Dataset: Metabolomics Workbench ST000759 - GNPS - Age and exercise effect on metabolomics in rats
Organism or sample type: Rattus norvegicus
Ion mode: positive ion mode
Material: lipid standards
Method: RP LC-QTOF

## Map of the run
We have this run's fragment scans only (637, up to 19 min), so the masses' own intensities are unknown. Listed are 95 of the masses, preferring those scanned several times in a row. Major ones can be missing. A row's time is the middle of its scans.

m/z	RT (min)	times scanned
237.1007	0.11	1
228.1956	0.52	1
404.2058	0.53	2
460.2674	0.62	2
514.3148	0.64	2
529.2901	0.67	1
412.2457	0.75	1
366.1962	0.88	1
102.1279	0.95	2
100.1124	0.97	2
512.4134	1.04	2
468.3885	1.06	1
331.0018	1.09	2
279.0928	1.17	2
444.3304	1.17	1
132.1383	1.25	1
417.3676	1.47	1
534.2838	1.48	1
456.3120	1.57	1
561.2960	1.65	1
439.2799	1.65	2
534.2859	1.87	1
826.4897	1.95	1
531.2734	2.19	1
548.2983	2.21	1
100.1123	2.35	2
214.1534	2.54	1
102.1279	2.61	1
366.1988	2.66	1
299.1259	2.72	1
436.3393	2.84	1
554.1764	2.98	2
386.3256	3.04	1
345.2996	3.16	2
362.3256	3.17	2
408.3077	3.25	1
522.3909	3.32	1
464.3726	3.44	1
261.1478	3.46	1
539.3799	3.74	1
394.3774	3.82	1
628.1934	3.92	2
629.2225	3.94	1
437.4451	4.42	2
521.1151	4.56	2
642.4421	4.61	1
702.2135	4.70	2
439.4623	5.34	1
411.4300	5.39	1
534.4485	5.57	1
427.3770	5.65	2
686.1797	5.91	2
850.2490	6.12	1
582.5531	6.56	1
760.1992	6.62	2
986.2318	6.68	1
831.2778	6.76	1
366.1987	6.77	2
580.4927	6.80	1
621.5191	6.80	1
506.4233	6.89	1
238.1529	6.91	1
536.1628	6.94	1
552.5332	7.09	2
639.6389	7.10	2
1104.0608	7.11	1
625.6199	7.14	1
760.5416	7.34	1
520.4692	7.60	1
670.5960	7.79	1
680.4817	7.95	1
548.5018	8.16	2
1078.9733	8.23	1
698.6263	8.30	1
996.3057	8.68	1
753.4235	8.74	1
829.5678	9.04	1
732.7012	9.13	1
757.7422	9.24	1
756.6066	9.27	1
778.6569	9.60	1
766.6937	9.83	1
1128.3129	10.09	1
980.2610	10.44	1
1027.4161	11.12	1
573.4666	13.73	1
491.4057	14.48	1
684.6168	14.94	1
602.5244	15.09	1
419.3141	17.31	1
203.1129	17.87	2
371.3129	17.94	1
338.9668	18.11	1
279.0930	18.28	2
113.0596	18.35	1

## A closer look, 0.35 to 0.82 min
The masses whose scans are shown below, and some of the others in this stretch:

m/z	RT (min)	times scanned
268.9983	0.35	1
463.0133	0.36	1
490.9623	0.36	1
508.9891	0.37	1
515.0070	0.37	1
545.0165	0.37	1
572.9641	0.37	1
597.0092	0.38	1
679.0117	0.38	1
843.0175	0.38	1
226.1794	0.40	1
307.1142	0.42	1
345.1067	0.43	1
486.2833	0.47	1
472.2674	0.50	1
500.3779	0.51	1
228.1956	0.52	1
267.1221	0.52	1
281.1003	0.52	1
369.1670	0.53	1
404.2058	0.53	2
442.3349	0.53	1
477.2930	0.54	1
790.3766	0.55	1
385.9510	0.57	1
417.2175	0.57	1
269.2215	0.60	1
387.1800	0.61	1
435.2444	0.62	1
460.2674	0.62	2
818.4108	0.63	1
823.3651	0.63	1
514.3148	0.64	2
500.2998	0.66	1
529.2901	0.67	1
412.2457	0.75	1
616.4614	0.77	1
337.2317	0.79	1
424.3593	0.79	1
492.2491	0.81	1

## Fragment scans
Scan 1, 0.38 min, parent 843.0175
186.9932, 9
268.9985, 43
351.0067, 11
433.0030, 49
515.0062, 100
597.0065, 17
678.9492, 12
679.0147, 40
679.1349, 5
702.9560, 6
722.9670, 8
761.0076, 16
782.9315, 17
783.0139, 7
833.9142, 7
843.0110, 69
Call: Probably not a sample metabolite as such: salt cluster ion, C20H30O20Na11+.

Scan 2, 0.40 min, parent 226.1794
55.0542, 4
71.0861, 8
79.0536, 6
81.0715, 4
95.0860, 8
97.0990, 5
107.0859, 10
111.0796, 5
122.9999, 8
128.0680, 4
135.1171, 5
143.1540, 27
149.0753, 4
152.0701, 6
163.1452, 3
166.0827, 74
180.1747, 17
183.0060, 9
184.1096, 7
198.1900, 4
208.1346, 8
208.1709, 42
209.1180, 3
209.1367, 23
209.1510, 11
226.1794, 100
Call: Tentative composition C13H24NO2+.

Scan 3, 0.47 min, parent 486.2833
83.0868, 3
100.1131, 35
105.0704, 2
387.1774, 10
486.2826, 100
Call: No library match. Candidate ion formulas, none certain: C21H45NO9P+ 0.30. Low-mass fragments fit 105.0704 C8H9+, 100.1131 C6H14N+, 83.0868 C6H11+.

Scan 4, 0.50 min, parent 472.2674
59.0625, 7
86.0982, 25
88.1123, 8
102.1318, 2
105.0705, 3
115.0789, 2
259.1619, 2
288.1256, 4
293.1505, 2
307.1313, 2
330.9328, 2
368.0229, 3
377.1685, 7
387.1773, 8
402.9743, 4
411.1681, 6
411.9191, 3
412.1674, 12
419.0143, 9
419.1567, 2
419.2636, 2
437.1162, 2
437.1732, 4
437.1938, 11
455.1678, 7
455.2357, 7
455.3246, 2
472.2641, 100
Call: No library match. No confident formula. Low-mass fragments fit 105.0705 C8H9+, 88.1123 C5H14N+.

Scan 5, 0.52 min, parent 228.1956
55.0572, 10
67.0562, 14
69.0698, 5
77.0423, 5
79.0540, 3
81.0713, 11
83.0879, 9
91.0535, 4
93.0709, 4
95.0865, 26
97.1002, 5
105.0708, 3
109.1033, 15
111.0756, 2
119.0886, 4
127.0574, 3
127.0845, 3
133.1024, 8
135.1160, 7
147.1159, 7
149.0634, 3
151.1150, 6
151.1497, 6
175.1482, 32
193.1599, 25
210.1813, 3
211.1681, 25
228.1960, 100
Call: Precursor ion composition C13H26NO2+; no structure assigned.

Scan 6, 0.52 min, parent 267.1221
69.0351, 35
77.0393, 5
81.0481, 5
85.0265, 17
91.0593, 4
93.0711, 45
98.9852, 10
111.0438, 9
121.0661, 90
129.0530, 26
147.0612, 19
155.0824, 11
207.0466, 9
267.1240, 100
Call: Tentative composition C14H19O5+. A better scan would help confirm this.

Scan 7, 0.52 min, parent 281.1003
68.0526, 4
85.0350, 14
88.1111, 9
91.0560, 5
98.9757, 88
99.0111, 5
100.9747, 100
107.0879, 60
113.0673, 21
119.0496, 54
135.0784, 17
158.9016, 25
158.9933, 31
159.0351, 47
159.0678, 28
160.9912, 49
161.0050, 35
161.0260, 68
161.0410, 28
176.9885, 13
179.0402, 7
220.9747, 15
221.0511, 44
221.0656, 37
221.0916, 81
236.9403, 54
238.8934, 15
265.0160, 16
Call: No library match. No confident formula. Mass differences fit C6H10O5 to 119.0496. Low-mass fragments fit 88.1111 C5H14N+.

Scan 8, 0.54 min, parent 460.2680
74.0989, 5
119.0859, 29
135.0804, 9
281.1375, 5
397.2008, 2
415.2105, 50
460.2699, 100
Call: Tentative composition C26H38NO6+.

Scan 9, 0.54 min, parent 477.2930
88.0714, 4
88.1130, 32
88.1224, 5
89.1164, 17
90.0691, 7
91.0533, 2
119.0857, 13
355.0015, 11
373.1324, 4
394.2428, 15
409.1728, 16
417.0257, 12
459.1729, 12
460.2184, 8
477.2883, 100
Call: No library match. No confident formula. Low-mass fragments fit 119.0857 C9H11+, 88.1130 C5H14N+.

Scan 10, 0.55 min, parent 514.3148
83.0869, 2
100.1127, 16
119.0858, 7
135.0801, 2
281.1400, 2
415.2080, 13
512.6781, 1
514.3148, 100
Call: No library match. No confident formula. Low-mass fragments fit 119.0858 C9H11+, 100.1127 C6H14N+.

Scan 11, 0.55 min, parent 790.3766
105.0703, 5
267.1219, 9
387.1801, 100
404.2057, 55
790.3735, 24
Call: Ion C44H56NO12+, likely [2M+NH4]+ of C22H26O6; structure open. This ion alone may not settle the call.

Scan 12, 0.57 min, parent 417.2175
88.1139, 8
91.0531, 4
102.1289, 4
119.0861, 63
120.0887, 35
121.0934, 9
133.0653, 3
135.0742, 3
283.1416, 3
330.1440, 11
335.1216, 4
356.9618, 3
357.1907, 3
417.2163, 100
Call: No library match. No confident formula. Low-mass fragments fit 119.0861 C9H11+, 102.1289 C6H16N+.

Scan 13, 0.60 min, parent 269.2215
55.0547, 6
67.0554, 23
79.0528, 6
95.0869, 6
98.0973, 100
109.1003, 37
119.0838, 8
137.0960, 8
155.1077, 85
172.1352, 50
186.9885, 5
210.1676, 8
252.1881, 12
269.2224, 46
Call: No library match. No confident formula. Low-mass fragments fit 155.1077 C9H15O2+, 98.0973 C6H12N+, 67.0554 C5H7+, 55.0547 C4H7+.

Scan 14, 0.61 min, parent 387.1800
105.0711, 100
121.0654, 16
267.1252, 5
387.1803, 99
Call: Comes out with scan 11, and together they fit one molecule, C22H26O6, as [2M+NH4]+ there and [M+H]+ here. The ion is then C22H27O6+.
Candidates for C22H26O6 [M+H]+, with the chance of each:
51% Cc1ccc(C2OC3COC(c4ccc(C)cc4)OC3C(C(O)CO)O2)cc1
5% Cc1ccc(C2OCC(C3OC(c4ccc(C)cc4)OC3C(O)CO)O2)cc1
4% Cc1ccc(C2OCC(C(O)C(O)C3COC(c4ccc(C)cc4)O3)O2)cc1
40% none of these

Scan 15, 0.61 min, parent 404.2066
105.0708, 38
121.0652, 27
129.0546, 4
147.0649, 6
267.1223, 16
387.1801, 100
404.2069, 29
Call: Appears at about the same time as scan 11, and together they fit one molecule, C22H26O6, as [2M+NH4]+ there and [M+NH4]+ here. That would make the ion C22H30NO6+.
Candidates for C22H26O6 [M+NH4]+, with the chance of each:
47% Cc1ccc(C2OC3COC(c4ccc(C)cc4)OC3C(C(O)CO)O2)cc1
6% Cc1cccc(C2OC3COC(c4cccc(C)c4)OC3C(C(O)CO)O2)c1
5% Cc1ccccc1C1OC2COC(c3ccccc3C)OC2C(C(O)CO)O1
4% Cc1ccc(C2OCC(C3OC(c4ccc(C)cc4)OC3C(O)CO)O2)cc1
38% none of these

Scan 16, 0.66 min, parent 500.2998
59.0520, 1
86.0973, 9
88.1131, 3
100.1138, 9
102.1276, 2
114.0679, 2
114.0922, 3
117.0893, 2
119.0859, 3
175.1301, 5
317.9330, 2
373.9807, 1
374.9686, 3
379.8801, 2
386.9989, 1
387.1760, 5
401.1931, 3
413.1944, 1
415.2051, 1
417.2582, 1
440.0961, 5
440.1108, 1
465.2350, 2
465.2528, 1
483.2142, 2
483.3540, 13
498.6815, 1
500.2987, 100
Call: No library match. No confident formula. Low-mass fragments fit 119.0859 C9H11+, 114.0922 C6H12NO+, 102.1276 C6H16N+, 88.1131 C5H14N+, 86.0973 C5H12N+.

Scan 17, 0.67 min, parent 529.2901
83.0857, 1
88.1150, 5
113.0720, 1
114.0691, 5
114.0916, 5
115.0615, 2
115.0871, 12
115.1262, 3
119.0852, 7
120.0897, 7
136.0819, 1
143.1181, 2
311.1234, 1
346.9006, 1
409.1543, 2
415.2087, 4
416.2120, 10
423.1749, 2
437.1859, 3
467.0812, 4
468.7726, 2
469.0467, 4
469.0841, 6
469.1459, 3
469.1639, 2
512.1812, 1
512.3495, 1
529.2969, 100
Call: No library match. No confident formula. Low-mass fragments fit 119.0852 C9H11+, 115.0871 C5H11N2O+, 113.0720 C5H9N2O+, 83.0857 C6H11+.

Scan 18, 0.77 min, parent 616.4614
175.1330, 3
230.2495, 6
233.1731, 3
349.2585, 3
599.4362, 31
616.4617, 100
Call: Tentatively PPG (10), CC(O)COC(C)COC(C)COC(C)COC(C)COC(C)COC(C)COC(C)COC(C)COC(C)CO (C30H62O11, [M+NH4]+). Class: Organooxygen compounds.
Candidates for C30H62O11 [M+NH4]+, with the chance of each:
64% PPG (10), CC(O)COC(C)COC(C)COC(C)COC(C)COC(C)COC(C)COC(C)COC(C)COC(C)CO
11% CC(O)COC(C)COC(C)COC(C)COC(C)COCC(C)OCC(C)OCC(C)OCC(C)OCC(C)O
25% none of these

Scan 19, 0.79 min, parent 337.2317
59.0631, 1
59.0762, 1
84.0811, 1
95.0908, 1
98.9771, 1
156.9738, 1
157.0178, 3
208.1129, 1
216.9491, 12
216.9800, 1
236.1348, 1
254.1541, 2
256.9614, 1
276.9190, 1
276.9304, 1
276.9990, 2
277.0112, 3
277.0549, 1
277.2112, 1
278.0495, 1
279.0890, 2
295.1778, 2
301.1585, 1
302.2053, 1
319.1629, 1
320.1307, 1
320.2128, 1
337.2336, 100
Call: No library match. No confident formula. Mass differences fit C2H4O2 to 277.2112. Low-mass fragments fit 84.0811 C5H10N+.

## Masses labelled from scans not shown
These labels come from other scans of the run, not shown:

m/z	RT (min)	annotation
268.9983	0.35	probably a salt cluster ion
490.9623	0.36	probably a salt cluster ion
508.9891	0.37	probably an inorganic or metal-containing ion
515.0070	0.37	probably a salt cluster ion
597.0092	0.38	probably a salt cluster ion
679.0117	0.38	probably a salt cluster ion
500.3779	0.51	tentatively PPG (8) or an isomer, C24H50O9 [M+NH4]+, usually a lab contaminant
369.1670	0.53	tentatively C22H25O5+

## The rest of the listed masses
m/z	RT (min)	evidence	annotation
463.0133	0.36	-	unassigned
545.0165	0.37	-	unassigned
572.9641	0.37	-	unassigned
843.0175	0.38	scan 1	probably a salt cluster ion
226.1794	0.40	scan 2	tentatively C13H24NO2+
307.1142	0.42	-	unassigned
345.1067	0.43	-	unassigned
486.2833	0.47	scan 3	unassigned
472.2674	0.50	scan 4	unassigned
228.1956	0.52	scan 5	C13H26NO2+
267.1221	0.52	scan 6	tentatively C14H19O5+
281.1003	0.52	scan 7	unassigned
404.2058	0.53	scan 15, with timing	probably [M+NH4]+ of the molecule that gives 387.1800 (C22H26O6)
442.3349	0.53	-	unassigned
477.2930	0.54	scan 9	unassigned
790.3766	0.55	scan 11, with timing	probably [2M+NH4]+ of the molecule that gives 387.1800 (C22H26O6)
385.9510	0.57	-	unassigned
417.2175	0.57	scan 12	unassigned
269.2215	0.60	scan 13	unassigned
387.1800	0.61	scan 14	probably C22H26O6 [M+H]+
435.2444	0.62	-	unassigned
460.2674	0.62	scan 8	tentatively C26H38NO6+
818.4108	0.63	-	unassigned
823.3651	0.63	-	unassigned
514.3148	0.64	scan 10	unassigned
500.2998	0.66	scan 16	unassigned
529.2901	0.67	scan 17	unassigned
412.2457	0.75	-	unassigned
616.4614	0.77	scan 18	tentatively PPG (10), C30H62O11 [M+NH4]+, usually a lab contaminant
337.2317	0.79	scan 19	unassigned
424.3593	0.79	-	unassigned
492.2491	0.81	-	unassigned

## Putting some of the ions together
- At 0.61 min, 3 masses probably come from one molecule, C22H26O6: 387.1800 [M+H]+, 404.2058 [M+NH4]+ and 790.3766 [2M+NH4]+.